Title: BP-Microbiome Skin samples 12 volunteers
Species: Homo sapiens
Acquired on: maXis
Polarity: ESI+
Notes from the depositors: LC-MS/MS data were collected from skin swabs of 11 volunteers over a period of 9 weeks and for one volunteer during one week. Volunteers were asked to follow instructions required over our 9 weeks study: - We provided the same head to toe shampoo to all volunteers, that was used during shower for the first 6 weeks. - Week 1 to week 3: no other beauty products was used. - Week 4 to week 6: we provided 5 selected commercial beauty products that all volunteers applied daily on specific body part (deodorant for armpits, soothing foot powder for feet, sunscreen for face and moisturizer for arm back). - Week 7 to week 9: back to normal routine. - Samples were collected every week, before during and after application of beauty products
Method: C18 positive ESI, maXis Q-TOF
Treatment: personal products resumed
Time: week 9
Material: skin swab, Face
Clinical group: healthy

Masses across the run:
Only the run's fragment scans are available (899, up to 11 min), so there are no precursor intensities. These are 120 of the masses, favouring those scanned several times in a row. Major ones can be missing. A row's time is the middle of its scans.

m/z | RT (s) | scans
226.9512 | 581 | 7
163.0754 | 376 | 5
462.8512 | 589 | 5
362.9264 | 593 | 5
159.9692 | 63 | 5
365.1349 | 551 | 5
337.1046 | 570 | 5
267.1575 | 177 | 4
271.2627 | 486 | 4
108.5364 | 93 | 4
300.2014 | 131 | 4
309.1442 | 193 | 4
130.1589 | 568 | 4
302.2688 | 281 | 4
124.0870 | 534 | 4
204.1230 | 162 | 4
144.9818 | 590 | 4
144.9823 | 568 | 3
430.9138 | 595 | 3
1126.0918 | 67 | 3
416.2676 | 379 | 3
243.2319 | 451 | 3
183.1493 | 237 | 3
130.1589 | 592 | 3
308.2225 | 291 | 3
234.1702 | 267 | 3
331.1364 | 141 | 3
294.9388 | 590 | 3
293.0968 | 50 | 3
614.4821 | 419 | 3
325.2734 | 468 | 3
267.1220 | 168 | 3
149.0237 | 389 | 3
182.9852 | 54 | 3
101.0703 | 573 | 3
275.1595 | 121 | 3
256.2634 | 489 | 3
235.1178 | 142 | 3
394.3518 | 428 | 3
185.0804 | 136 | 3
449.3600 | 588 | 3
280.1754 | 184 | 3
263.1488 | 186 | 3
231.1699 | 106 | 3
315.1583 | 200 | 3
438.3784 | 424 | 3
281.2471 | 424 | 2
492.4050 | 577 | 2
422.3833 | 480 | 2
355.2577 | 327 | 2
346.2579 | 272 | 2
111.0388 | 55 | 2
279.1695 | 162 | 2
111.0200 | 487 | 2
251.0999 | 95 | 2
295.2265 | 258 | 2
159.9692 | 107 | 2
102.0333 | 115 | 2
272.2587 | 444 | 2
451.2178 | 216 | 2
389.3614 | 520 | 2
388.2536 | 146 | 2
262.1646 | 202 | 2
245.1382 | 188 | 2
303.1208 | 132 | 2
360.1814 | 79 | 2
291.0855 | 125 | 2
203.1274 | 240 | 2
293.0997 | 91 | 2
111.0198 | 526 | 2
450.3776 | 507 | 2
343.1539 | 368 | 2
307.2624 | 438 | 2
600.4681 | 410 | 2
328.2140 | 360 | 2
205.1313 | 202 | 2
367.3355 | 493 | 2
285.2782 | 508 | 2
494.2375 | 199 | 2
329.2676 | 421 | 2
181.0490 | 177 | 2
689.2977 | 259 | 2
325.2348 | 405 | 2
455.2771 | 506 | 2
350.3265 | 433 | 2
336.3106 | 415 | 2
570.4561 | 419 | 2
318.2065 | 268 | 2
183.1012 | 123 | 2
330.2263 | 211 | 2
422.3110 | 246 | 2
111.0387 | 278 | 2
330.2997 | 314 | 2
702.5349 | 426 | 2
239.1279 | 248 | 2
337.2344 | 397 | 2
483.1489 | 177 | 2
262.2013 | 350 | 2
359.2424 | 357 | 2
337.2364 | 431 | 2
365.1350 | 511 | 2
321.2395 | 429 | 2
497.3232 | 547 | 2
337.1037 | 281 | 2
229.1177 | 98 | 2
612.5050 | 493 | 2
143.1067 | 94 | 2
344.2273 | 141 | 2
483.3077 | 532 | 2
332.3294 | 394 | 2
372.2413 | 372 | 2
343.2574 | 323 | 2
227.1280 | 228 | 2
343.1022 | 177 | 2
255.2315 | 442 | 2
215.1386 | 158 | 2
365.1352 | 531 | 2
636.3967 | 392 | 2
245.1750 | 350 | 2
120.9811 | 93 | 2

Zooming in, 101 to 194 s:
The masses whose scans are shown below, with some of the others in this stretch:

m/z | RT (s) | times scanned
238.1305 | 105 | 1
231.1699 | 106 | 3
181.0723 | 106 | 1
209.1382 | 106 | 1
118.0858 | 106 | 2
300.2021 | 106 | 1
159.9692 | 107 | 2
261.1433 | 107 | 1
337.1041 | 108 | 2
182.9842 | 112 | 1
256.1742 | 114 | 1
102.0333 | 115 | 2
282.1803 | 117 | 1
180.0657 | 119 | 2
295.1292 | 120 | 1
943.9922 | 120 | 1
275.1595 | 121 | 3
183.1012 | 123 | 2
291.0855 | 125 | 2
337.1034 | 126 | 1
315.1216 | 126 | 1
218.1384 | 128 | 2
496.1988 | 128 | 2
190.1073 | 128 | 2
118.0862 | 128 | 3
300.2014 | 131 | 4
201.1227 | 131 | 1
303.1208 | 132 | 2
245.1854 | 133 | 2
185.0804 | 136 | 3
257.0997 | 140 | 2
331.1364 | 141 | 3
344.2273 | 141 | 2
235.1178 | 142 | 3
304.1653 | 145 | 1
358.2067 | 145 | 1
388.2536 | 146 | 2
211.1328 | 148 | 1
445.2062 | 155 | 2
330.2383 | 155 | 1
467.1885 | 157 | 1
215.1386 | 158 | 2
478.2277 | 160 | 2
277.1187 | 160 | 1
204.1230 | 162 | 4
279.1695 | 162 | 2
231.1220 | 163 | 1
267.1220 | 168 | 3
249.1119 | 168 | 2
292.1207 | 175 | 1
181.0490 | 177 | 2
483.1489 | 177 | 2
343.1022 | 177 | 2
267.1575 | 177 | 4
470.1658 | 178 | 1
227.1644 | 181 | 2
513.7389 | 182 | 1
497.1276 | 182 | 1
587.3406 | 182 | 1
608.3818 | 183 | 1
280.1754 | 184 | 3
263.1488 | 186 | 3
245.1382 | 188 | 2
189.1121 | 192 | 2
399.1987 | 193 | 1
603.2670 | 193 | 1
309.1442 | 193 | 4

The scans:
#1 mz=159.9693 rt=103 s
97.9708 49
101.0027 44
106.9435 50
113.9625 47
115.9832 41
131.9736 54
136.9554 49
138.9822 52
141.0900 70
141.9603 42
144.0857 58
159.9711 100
Ion formula probably C4H2NO4S+. A better scan would help confirm this.

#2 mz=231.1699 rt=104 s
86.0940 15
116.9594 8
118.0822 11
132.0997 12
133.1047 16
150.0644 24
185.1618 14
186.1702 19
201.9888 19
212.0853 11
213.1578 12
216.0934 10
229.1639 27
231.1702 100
Ion formula probably C11H23N2O3+. This spectrum alone may not be enough to confirm it.

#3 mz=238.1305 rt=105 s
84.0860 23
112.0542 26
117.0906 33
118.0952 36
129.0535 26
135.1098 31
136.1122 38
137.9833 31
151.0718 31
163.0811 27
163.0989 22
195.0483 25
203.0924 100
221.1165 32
Mass differences fit H2O + NH3 to 203.0924, C2H5NO2 to 163.0989. Low-mass fragments fit 136.1122 C9H14N+.

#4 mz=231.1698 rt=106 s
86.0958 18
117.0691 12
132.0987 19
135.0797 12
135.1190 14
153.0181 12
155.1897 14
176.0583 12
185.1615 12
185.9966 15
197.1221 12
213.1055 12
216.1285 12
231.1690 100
Ion formula probably C11H23N2O3+. This spectrum alone may not be enough to confirm it.

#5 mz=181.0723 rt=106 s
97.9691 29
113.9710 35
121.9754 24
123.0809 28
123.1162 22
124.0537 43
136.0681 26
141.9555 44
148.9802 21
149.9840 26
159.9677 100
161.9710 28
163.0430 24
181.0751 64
Reads as inorganic or metal-containing ion. A better scan would help confirm this. Estimated probability 0.75.

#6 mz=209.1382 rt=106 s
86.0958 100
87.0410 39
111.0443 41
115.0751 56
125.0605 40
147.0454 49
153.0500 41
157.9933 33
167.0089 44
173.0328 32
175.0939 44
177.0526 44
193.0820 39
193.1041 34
Low-mass fragments fit 86.0958 C5H12N+. Possible markers: 86.0958 (leucine or isoleucine immonium).

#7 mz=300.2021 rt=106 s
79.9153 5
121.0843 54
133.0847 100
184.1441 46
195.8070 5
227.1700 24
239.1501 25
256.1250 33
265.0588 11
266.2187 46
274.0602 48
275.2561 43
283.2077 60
The ion is C12H30NO7+. A better scan would help confirm this. Much of the strong signal is not assigned to this ion.

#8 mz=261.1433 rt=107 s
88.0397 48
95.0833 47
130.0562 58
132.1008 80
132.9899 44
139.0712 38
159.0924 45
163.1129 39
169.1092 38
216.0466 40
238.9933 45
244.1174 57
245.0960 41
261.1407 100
Mass differences fit NH3 to 244.1174, C5H7NO3 to 132.1008. Low-mass fragments fit 88.0397 C3H6NO2+.

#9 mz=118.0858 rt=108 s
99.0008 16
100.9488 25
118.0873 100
Ion formula probably C5H12NO2+. A better scan would help confirm this.

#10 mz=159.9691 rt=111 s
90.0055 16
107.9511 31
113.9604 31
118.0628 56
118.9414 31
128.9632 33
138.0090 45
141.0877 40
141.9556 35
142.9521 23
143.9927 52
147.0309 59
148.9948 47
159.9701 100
Ion formula probably C4H2NO4S+. A better scan would help confirm this. Much of the strong signal is not assigned to this ion.

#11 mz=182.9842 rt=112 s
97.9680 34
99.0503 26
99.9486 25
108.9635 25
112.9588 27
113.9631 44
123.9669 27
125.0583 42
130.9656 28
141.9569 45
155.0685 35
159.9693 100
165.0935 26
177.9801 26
Reads as inorganic or metal-containing ion. A better scan would help confirm this. Estimated probability 0.78.

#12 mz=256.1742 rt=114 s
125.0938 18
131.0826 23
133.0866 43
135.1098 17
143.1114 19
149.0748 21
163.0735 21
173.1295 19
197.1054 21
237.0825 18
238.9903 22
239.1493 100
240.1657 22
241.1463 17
The ion is C10H26NO6+. A better scan would help confirm this. Much of the strong signal is not assigned to this ion.

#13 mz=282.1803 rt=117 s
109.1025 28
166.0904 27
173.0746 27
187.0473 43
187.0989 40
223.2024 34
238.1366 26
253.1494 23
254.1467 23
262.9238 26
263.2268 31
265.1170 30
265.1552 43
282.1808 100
Mass differences fit NH3 to 265.1552. Low-mass fragments fit 109.1025 C8H13+.

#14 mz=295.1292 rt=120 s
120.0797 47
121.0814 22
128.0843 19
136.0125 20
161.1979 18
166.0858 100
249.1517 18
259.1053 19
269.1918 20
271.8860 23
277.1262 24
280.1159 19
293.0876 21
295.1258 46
Tentatively Glutamylphenylalanine, NC(CCC(=O)NC(Cc1ccccc1)C(=O)O)C(=O)O (C14H18N2O5, [M+H]+).

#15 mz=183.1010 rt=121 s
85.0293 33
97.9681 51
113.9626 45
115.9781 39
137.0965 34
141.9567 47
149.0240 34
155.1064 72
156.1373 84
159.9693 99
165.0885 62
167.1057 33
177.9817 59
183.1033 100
Mass differences fit CO to 155.1064, CH2O2 to 137.0965. Low-mass fragments fit 85.0293 C4H5O2+.

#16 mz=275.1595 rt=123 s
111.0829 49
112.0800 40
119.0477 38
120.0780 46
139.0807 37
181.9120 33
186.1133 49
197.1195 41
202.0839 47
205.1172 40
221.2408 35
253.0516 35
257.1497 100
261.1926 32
Ion formula probably C12H23N2O5+. A better scan would help confirm this.

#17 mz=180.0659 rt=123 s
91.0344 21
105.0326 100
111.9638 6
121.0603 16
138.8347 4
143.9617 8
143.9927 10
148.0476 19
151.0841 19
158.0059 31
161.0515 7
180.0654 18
Ion formula probably C9H10NO3+.

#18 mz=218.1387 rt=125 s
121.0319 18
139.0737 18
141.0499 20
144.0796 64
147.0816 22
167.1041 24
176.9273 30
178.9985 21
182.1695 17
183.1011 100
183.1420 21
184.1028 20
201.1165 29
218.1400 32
The ion is C10H20NO4+. Much of the strong signal is not assigned to this ion.

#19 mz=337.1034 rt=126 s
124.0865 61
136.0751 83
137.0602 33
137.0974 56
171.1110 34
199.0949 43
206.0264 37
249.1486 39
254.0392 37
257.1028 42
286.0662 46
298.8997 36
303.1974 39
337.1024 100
Ion formula probably C18H18NaO5+. This ion alone may not settle the call. Much of the strong signal is not assigned to this ion.

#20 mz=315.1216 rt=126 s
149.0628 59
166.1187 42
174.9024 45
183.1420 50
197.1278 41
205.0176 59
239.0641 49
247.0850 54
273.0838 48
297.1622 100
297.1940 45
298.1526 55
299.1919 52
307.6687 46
Ion formula probably C18H19O5+. A better scan would help confirm this. Much of the strong signal is not assigned to this ion.

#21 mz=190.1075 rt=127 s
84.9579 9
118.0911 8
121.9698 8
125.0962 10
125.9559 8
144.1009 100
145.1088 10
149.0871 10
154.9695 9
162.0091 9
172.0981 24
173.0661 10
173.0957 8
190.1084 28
The ion is C8H16NO4+. Estimated probability 0.97.
Assigned peaks:
  190.1084: C8H16NO4+ precursor
  172.0981: C8H14NO3+
  144.1009: C7H14NO2+

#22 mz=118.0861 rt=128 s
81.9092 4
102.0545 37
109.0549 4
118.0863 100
The ion is C5H12NO2+. Estimated probability 1.00.
Assigned peaks:
  118.0863: C5H12NO2+ precursor
  102.0545: C4H8NO2+

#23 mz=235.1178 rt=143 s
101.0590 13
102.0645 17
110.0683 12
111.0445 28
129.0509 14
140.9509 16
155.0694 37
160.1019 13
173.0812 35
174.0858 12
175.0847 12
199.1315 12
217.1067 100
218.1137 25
C10H19O6+; most likely C10H18O6 as [M+H]+. No structure assigned. Estimated probability 0.94.
Structure candidates for C10H18O6 [M+H]+, most likely first:
  bis(2-hydroxyethyl) hexanedioate, O=C(CCCCC(=O)OCCO)OCCO 0.25
  6-[2-(2-hydroxyethoxy)ethoxy]-6-oxohexanoic acid, O=C(O)CCCCC(=O)OCCOCCO 0.13
  not listed 0.62
Assigned peaks:
  217.1067: C10H17O5+
  173.0812: C8H13O4+
  155.0694: C8H11O3+
  111.0445: C6H7O2+
  101.0590: C5H9O2+

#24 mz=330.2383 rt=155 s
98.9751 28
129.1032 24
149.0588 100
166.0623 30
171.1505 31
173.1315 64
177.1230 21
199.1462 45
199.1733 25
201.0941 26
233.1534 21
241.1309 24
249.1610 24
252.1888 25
Low-mass fragments fit 171.1505 C9H19N2O+, 129.1032 C6H13N2O+.

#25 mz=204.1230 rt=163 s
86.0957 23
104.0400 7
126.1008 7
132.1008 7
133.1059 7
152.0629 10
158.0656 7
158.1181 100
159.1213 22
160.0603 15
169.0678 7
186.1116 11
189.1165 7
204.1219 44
The ion is C9H18NO4+. Estimated probability 1.00. Class: Carboxylic acids and derivatives.
Assigned peaks:
  204.1219: C9H18NO4+ precursor
  186.1116: C9H16NO3+
  160.0603: C6H10NO4+
  158.1181: C8H16NO2+
  132.1008: C6H14NO2+
  86.0957: C5H12N+

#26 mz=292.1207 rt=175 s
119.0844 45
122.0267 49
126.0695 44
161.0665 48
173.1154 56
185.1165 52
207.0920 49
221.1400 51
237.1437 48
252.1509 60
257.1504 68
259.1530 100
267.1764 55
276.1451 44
No annotation.

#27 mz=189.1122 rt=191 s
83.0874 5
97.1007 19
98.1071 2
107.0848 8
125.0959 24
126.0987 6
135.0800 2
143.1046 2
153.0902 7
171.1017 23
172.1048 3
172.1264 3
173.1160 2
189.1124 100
Formula C9H16O4, ion [M+H]+. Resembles Azelaic acid (O=C(O)CCCCCCCC(=O)O) but not peak for peak; possibly an isomer. Lipid shorthand: FA 9:1;O2.
Assigned peaks:
  189.1124: C9H17O4+ precursor
  171.1017: C9H15O3+
  153.0902: C9H13O2+
  135.0800: C9H11O+
  125.0959: C8H13O+
  107.0848: C8H11+
  97.1007: C7H13+

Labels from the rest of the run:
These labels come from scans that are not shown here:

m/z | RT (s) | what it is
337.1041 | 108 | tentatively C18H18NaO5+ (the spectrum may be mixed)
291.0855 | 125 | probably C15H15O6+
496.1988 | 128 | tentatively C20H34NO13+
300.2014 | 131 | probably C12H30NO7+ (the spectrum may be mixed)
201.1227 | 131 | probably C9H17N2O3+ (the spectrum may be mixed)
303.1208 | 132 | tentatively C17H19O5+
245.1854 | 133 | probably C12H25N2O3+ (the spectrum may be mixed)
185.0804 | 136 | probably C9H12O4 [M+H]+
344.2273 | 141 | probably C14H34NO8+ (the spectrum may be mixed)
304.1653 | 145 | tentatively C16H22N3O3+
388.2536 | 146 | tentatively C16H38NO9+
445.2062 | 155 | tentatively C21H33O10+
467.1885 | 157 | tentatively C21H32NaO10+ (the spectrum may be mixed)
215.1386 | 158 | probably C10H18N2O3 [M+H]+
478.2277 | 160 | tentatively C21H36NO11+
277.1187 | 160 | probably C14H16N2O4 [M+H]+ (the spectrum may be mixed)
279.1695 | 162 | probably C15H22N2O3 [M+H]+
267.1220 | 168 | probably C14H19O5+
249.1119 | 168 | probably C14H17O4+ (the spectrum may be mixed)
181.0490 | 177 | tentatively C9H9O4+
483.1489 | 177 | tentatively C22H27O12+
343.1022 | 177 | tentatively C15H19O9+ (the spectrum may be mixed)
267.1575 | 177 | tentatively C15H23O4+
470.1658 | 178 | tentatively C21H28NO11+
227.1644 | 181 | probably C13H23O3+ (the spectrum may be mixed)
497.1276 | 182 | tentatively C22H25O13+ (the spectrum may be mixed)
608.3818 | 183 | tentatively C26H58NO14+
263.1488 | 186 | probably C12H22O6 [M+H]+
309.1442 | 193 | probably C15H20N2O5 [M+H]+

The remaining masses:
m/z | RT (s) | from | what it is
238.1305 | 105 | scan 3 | no label
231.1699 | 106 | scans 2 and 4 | tentatively C11H23N2O3+
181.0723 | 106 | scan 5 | probably an inorganic or metal-containing ion
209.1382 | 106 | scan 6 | no label
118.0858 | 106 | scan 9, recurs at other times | tentatively C5H12NO2+ (perhaps background, or a peak's tail)
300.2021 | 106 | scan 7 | probably C12H30NO7+ (the spectrum may be mixed)
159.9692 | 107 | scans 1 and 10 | tentatively C4H2NO4S+
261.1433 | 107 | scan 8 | no label
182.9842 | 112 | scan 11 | probably an inorganic or metal-containing ion
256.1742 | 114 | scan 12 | probably C10H26NO6+ (the spectrum may be mixed)
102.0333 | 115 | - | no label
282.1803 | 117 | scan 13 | no label
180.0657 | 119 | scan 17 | tentatively C9H10NO3+
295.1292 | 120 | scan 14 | tentatively Glutamylphenylalanine, C14H18N2O5 [M+H]+
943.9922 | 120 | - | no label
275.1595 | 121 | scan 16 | tentatively C12H23N2O5+
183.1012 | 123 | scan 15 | no label
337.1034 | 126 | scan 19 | tentatively C18H18NaO5+ (the spectrum may be mixed)
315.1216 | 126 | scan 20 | tentatively C18H19O5+ (the spectrum may be mixed)
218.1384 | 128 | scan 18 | probably C10H20NO4+ (the spectrum may be mixed)
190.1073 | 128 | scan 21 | C8H16NO4+
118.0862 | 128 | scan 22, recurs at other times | C5H12NO2+ (perhaps background, or a peak's tail)
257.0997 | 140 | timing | probably [M+Na]+ of the molecule that gives 235.1178 (C10H18O6)
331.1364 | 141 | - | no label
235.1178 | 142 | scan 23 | probably C10H18O6 [M+H]+
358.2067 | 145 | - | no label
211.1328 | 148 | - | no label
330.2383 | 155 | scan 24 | no label
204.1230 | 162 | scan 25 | C9H18NO4+
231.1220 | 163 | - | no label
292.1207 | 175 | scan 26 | no label
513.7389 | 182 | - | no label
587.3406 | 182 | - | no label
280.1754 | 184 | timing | probably [M+NH4]+ of the molecule that gives 263.1488 (C12H22O6)
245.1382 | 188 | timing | probably [M+H-H2O]+ of the molecule that gives 263.1488 (C12H22O6)
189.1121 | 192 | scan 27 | tentatively Azelaic acid or an isomer, C9H16O4 [M+H]+
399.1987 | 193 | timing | probably [2M+Na]+ of the molecule that gives 189.1121 (tentatively Azelaic acid or an isomer)
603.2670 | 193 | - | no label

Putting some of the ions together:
- At 142 s, 2 masses probably come from one molecule, C10H18O6: 235.1178 [M+H]+ and 257.0997 [M+Na]+.
- At 186 s, 3 masses probably come from one molecule, C12H22O6: 263.1488 [M+H]+, 280.1754 [M+NH4]+ and 245.1382 [M+H-H2O]+.
- At 192 s, 2 masses probably come from one molecule, tentatively Azelaic acid or an isomer (C9H16O4): 189.1121 [M+H]+ and 399.1987 [2M+Na]+.